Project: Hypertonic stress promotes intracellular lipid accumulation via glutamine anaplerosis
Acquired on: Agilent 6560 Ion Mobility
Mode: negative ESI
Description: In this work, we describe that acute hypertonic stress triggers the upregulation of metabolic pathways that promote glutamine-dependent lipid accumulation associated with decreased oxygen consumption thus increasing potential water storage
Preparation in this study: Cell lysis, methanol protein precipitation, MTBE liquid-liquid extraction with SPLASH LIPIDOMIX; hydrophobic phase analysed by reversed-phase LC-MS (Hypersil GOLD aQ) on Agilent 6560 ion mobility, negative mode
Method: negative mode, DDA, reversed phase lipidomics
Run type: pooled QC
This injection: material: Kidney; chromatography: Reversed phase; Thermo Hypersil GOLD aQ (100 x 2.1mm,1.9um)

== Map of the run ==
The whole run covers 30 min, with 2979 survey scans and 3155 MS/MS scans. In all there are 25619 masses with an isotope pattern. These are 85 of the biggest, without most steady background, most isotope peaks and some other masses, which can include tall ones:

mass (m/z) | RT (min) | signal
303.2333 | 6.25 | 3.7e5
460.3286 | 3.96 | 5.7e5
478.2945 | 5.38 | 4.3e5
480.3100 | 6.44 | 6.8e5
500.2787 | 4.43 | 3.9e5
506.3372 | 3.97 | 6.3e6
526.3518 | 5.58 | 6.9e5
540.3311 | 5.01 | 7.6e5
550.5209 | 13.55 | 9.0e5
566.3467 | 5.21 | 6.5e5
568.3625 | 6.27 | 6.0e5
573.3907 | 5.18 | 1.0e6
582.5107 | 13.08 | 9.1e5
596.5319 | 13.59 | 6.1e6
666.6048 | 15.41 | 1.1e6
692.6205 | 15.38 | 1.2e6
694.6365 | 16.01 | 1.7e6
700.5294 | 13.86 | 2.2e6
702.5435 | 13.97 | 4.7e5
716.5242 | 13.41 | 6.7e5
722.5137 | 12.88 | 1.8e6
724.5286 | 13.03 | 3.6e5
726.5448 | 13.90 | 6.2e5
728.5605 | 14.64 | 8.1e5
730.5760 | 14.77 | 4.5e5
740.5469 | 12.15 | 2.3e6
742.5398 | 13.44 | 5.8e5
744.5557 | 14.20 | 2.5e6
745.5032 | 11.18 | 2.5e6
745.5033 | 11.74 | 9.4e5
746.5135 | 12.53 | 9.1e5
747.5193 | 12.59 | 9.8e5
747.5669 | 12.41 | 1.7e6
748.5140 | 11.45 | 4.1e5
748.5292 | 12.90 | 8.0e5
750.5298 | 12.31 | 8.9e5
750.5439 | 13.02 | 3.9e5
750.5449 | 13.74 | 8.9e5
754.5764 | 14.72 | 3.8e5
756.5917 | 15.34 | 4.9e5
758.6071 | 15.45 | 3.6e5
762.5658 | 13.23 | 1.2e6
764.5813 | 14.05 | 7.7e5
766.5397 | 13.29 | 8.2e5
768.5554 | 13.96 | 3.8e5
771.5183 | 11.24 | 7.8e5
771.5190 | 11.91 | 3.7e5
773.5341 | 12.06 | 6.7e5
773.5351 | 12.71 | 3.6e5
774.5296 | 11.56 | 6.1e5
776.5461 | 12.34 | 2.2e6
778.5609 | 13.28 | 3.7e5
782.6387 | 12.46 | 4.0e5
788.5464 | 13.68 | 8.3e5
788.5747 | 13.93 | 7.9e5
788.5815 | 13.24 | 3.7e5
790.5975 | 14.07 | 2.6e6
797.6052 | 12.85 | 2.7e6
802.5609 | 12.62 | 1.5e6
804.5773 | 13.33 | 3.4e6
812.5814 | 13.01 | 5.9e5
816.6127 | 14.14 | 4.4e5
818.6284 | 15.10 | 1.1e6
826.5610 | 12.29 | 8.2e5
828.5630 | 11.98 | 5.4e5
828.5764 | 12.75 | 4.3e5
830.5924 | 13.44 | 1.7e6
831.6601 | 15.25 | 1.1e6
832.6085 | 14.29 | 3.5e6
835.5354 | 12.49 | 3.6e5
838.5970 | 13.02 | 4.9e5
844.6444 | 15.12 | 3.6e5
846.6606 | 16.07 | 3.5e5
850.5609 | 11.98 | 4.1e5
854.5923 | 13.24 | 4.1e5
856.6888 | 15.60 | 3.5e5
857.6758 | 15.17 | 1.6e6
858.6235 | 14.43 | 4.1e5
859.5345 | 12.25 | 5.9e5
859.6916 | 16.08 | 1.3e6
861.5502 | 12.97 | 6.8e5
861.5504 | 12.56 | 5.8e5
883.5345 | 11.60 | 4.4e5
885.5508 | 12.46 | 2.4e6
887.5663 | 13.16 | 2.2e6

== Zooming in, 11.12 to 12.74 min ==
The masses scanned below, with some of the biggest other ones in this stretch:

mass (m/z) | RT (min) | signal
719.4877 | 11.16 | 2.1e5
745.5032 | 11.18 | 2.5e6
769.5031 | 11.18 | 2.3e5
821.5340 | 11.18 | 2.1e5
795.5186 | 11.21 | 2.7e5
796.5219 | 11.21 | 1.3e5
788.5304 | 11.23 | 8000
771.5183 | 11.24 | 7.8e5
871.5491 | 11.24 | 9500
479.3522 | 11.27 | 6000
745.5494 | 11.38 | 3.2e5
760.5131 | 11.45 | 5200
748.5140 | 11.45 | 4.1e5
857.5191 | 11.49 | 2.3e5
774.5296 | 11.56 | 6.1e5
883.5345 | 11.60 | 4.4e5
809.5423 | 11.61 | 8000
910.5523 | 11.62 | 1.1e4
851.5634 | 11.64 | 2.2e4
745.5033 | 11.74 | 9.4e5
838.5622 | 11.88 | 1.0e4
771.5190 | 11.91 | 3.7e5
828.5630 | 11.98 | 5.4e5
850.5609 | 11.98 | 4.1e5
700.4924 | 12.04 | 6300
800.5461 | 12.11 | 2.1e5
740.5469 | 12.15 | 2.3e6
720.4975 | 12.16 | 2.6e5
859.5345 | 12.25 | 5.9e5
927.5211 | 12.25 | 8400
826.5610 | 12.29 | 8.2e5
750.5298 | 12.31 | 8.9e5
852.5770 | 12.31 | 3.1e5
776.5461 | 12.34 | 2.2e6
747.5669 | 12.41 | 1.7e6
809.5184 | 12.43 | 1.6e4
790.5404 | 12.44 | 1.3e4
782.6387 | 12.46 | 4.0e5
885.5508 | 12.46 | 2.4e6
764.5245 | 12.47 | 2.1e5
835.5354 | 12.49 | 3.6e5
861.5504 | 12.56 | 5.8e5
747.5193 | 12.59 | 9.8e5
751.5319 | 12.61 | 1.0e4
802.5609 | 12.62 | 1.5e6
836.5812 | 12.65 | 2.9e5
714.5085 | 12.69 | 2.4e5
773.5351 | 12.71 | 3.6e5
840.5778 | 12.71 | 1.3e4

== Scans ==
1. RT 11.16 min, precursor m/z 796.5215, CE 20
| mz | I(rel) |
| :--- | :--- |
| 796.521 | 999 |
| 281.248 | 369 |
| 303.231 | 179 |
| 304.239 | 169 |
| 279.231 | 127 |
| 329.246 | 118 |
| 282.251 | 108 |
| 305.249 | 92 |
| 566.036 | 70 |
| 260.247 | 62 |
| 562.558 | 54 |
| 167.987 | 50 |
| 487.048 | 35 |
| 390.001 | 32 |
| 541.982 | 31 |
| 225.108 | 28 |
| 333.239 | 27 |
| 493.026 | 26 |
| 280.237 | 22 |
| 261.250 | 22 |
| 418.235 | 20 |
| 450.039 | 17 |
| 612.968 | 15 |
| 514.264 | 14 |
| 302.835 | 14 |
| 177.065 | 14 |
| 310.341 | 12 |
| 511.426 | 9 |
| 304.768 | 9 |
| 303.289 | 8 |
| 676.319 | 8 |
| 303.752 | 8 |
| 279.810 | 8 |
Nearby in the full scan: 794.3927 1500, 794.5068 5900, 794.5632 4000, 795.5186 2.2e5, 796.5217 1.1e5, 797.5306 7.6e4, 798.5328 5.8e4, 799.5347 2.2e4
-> The ion is C44H76O10P-. What was isolated is the M+1 isotope of that ion.

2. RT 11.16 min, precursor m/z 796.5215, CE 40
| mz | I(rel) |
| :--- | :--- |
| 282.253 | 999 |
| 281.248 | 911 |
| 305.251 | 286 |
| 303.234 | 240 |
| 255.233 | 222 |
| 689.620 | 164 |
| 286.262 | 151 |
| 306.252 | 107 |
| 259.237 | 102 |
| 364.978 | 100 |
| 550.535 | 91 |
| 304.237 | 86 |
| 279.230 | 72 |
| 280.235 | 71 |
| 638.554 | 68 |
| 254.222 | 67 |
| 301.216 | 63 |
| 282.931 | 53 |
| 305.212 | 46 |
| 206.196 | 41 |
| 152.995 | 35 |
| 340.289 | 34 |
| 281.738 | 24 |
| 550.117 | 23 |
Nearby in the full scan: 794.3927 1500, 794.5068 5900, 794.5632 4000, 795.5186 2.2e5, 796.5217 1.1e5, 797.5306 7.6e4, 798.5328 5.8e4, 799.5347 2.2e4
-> The ion is C44H76O10P-. What was isolated is the M+1 isotope of that ion.

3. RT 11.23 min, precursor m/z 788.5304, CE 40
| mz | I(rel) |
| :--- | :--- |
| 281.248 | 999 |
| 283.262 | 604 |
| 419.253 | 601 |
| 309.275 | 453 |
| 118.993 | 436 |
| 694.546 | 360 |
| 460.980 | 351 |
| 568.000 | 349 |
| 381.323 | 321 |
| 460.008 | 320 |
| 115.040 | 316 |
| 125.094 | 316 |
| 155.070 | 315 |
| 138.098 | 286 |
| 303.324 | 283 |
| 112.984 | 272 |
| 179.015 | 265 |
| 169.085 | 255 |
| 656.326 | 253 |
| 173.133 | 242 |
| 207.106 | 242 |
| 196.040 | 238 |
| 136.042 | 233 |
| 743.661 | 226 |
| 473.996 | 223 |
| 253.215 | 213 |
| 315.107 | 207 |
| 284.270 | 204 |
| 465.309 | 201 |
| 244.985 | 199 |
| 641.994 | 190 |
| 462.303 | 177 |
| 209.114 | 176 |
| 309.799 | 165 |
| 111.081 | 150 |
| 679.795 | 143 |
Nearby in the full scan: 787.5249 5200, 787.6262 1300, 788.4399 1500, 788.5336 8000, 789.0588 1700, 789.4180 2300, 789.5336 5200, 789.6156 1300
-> No formula scored well. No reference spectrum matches.

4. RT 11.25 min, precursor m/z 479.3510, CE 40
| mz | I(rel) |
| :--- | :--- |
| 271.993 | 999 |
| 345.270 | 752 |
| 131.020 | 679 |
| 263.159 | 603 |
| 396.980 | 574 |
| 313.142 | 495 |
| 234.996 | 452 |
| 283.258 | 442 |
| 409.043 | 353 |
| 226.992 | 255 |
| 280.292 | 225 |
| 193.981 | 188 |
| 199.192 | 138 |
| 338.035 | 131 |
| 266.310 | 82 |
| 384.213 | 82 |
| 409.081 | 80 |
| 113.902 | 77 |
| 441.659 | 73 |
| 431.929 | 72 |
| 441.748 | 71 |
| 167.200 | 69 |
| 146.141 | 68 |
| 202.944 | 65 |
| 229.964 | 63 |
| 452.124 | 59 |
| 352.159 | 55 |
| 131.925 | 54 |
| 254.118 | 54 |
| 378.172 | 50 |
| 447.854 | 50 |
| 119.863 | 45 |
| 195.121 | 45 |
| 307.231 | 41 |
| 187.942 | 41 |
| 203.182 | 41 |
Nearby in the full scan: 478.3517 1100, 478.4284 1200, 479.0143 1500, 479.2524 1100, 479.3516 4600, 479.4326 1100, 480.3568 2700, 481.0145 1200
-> Ion formula probably C25H52O6P-. Much of the strong signal is not assigned to this ion. The spectrum may be mixed.

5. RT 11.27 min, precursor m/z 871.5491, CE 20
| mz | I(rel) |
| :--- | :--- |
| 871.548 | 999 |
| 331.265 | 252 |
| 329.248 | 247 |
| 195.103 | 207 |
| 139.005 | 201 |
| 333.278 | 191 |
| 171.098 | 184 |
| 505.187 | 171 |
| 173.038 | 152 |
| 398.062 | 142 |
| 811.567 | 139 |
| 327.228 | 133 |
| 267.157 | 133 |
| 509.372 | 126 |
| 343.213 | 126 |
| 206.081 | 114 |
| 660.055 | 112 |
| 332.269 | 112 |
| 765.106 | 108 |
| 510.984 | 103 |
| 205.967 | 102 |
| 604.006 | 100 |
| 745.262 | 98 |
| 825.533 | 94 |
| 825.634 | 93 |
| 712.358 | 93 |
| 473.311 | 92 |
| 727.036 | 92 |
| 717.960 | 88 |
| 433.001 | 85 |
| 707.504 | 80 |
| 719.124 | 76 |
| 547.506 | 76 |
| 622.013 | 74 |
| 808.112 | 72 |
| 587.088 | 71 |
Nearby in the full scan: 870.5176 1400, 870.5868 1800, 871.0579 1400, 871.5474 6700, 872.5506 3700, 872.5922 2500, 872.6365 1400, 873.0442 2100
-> Assigned product ions: 329.248 C22H33O2-, 195.103 C11H15O3-, 173.038 C7H10O3P-. Ion formula probably C50H80O10P-.

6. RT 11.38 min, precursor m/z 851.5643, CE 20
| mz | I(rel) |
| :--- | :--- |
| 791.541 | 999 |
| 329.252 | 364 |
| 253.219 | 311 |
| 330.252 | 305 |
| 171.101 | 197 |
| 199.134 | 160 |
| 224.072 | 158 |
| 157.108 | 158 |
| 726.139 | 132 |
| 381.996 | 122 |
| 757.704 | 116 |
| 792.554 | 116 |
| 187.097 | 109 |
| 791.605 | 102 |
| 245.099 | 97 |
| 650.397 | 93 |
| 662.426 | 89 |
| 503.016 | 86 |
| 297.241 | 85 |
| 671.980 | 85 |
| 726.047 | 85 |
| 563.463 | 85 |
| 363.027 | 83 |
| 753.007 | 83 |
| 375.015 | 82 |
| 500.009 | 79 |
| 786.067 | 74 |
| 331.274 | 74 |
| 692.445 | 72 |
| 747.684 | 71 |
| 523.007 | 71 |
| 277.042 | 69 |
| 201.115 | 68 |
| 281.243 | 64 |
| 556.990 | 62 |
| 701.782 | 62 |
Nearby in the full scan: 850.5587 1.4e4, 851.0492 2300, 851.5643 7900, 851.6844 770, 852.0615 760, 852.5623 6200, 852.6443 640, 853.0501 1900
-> Neutral losses: C2H4O2 to 791.541. The ion is C47H81NO10P-. What was isolated is the M+1 isotope of that ion.

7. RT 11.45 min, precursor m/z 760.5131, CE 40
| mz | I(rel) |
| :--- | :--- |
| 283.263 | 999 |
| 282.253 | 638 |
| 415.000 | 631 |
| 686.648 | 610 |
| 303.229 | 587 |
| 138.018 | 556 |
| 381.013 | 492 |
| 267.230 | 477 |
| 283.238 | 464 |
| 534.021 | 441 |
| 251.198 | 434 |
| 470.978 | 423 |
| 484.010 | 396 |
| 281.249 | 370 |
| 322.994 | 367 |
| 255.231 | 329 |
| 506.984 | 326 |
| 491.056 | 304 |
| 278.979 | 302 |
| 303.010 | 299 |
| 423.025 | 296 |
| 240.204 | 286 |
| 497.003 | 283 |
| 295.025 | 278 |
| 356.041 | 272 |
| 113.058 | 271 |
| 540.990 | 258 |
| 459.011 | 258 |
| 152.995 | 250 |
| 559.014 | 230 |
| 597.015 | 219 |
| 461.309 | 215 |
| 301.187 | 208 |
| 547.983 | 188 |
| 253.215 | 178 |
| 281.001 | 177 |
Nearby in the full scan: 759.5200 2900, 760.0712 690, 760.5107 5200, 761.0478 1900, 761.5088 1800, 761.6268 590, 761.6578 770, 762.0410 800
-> Ion formula probably C40H75NO10P-. A better scan would help confirm this. Much of the strong signal is not assigned to this ion.

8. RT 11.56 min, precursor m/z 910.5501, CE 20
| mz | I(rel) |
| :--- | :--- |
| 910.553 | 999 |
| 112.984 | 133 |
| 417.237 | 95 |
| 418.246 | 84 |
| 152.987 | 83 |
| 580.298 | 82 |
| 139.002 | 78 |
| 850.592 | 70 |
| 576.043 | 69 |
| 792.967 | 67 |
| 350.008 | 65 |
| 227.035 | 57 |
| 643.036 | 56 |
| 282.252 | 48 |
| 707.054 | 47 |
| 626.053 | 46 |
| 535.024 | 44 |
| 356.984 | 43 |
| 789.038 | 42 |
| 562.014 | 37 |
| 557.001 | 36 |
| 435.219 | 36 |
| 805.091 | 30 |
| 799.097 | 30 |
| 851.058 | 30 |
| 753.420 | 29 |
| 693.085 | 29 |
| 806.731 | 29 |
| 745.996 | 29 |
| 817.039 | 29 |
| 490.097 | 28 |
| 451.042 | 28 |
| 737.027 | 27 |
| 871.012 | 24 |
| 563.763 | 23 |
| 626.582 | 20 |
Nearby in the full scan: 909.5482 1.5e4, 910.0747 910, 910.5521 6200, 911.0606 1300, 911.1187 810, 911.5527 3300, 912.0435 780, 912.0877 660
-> Ion formula probably C49H82O13P-. What was isolated is the M+1 isotope of that ion.

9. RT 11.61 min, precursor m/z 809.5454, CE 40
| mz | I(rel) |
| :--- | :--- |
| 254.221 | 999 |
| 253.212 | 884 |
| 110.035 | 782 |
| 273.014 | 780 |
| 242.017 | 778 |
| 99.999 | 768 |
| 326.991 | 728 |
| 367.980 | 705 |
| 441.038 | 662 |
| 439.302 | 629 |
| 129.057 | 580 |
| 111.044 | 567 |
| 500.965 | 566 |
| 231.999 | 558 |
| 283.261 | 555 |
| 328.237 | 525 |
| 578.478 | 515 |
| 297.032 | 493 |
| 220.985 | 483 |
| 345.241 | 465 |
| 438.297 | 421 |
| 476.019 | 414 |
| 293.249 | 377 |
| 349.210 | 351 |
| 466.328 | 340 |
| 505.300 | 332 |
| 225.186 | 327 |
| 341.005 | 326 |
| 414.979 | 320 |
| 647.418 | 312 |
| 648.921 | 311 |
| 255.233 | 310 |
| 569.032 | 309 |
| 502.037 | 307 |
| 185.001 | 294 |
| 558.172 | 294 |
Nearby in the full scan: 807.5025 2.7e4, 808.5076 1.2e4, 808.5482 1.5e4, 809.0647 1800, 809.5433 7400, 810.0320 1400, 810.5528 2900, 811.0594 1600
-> No formula scored well. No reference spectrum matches.

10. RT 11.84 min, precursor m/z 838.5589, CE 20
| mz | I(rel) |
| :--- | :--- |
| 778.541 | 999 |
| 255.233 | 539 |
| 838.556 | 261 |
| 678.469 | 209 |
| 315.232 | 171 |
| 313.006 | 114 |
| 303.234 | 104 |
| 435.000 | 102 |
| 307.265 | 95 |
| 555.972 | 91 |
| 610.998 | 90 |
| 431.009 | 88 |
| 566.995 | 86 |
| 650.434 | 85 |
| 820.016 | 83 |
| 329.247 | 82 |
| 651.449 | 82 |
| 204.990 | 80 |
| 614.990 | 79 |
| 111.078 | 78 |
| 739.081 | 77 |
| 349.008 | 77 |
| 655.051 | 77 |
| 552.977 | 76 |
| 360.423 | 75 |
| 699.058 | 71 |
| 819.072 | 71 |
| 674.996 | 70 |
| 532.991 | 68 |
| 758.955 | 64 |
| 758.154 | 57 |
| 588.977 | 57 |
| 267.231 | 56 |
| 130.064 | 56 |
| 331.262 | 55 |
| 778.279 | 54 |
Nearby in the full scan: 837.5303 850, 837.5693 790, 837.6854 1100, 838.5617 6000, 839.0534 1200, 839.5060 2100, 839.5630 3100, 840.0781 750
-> Assigned ions: 678.469 C35H69NO9P-, 315.232 C21H31O2-, 255.233 C16H31O2-. PC 16:0_21:5, C45H80NO8P, [M+HCOO]-; phosphatidylcholine by its class-specific fragments. Double-bond positions are not determined.

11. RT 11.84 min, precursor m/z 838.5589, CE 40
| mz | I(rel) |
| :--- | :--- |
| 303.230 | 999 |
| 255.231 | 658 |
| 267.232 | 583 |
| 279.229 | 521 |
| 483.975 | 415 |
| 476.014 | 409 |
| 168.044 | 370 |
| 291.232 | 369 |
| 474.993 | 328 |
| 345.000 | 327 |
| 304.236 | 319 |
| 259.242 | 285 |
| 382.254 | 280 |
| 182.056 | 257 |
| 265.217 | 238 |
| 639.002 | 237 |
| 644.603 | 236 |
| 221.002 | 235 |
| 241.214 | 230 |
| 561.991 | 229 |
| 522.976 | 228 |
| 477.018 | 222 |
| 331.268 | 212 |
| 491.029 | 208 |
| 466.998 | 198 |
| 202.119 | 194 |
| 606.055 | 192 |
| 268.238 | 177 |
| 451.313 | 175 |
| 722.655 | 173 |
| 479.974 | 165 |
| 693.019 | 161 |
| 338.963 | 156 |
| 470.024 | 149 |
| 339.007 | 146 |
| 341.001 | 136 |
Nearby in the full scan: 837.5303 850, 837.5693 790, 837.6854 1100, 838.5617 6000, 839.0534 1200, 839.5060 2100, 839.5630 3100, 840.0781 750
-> Ion formula probably C46H81NO10P-. A better scan would help confirm this. Much of the strong signal is not assigned to this ion.

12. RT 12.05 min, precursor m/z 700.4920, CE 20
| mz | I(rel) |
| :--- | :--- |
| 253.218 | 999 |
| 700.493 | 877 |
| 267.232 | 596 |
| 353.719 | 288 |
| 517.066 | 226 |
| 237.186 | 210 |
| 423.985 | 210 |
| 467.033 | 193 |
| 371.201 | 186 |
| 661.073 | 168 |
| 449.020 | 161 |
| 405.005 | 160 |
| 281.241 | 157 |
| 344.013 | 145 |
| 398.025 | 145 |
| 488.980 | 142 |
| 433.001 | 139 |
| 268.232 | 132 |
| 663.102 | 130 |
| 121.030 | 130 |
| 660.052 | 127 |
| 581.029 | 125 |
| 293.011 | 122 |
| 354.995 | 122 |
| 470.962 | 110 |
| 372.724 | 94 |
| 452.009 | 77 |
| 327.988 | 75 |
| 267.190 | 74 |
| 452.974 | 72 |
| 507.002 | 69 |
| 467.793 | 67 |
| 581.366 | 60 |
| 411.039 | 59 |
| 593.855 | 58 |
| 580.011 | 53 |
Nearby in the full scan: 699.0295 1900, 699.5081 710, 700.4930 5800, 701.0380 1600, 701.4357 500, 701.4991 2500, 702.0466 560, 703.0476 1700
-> Assigned product ions: 371.201 C26H27O2-, 267.232 C17H31O2-, 237.186 C15H25O2-. Ion formula probably C38H71NO8P-.

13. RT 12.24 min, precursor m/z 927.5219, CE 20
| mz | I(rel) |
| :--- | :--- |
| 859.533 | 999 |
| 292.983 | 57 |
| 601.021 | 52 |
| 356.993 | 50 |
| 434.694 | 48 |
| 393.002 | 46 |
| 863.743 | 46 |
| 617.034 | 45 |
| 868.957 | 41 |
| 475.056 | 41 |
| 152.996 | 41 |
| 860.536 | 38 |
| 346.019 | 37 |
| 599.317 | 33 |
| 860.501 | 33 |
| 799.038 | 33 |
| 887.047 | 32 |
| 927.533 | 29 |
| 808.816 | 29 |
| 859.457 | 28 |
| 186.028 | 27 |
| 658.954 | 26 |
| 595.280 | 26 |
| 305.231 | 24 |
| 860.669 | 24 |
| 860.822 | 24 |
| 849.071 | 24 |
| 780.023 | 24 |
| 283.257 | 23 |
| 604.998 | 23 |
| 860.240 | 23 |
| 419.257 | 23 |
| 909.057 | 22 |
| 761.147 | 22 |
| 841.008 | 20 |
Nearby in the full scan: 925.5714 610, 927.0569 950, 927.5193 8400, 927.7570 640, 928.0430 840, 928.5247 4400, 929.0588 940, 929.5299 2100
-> A weak lead: PI 36:3, C45H81O13P, [M-H+HCOONa]-. Another ion of the same compound would help confirm this.

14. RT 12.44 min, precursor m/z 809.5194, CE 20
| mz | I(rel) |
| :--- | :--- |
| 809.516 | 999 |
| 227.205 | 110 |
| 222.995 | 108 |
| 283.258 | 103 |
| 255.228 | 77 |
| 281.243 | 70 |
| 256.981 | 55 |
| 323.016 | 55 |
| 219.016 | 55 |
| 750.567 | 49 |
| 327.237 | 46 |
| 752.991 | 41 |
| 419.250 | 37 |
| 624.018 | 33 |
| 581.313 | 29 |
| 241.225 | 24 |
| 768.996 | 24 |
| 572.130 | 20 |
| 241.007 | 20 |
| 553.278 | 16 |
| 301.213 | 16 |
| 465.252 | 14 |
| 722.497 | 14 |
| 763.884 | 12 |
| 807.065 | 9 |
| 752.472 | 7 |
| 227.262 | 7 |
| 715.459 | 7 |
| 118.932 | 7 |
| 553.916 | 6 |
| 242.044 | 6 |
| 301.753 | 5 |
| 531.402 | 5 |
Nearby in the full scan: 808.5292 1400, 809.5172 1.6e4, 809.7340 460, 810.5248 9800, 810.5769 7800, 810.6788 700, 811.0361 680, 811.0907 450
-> The ion is C41H78O13P-.

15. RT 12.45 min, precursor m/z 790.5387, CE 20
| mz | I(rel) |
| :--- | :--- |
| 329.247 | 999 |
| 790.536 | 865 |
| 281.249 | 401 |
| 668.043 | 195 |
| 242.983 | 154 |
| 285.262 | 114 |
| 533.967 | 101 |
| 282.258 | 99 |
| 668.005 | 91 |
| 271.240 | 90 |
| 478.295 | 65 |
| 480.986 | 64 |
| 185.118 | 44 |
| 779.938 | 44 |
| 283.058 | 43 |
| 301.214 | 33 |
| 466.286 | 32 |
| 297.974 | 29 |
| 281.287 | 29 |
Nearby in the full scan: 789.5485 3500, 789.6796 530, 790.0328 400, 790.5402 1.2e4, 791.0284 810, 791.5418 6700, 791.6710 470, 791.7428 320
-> Ion formula probably C45H77NO8P-. This spectrum alone may not be enough to confirm it.

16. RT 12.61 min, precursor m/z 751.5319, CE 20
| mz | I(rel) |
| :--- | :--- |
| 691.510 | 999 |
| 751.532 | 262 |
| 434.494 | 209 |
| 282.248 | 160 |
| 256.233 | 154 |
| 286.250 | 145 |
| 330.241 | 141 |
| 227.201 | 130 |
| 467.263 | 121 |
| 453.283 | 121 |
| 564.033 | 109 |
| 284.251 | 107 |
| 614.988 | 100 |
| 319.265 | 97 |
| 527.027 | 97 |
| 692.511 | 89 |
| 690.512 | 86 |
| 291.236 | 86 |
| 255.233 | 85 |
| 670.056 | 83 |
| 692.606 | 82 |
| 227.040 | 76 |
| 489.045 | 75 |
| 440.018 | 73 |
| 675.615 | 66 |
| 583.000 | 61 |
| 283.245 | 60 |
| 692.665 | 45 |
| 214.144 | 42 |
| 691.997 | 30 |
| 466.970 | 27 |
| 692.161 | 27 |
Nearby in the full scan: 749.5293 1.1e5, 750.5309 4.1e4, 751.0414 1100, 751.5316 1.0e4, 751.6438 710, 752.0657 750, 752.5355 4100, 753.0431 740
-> Neutral losses: C2H4O2 to 691.510. Ion formula probably C39H77NO10P-. What was isolated is the M+1 isotope of that ion.

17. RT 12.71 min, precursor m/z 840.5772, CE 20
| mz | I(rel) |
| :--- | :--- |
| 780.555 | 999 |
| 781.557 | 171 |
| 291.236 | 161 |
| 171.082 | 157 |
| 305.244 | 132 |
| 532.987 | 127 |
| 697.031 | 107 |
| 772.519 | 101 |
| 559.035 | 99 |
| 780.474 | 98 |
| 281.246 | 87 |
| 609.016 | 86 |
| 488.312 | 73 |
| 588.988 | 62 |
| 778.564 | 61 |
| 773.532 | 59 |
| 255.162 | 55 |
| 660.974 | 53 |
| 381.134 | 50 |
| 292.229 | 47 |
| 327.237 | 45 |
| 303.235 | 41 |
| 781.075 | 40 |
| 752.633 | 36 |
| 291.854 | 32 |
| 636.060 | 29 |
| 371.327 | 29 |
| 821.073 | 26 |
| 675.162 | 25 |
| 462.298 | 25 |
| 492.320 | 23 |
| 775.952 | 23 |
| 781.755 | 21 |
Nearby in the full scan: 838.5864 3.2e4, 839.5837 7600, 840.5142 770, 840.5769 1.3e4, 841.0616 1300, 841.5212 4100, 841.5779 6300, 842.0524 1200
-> Neutral losses: C2H4O2 to 780.555. Peaks explained: 780.555 C44H79NO8P-, 171.082 C12H11O-. Ion formula probably C46H83NO10P-.

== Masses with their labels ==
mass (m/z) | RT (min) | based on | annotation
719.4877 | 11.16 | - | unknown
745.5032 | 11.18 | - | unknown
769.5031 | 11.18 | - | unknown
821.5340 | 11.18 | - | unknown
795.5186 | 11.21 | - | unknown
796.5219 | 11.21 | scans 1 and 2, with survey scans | probably an isotope peak of 795.5186
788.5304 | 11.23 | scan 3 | unknown
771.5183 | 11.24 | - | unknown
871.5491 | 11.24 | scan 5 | tentatively C50H80O10P-
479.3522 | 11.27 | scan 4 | tentatively C25H52O6P- (the spectrum may be mixed)
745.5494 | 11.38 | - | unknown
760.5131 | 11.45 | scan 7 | tentatively C40H75NO10P- (the spectrum may be mixed)
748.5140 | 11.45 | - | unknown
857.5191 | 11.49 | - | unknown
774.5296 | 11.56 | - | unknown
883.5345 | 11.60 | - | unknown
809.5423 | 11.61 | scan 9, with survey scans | probably an isotope peak of 808.5464
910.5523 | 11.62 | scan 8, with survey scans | probably an isotope peak of 909.5491
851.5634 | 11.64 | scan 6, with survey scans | probably an isotope peak of 850.5600
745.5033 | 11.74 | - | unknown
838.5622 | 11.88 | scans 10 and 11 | PC 16:0_21:5, C45H80NO8P [M+HCOO]-
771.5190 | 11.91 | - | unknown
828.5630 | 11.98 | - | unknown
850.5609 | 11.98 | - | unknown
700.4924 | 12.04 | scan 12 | tentatively C38H71NO8P-
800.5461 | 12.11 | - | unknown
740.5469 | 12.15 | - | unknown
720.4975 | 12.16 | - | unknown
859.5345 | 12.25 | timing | probably [M-H]- of the molecule that gives 927.5211 (tentatively PI 36:3)
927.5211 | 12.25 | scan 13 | tentatively PI 36:3, C45H81O13P [M-H+HCOONa]-
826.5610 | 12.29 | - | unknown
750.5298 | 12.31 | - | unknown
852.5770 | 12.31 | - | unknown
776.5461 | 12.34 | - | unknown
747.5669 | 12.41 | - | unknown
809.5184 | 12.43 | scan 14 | probably C41H78O13P-
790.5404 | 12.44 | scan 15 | tentatively C45H77NO8P-
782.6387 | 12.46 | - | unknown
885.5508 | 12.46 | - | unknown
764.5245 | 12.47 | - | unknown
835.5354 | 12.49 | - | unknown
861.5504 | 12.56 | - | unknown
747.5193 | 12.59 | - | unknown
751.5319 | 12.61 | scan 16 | perhaps an isotope peak of C39H77NO10P-
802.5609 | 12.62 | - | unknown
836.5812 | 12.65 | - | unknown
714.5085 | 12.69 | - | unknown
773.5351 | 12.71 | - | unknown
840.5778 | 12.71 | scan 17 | tentatively C46H83NO10P-

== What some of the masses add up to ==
- At 12.25 min, 2 masses probably come from one molecule, tentatively PI 36:3 (C45H81O13P): 927.5211 [M-H+HCOONa]- and 859.5345 [M-H]-.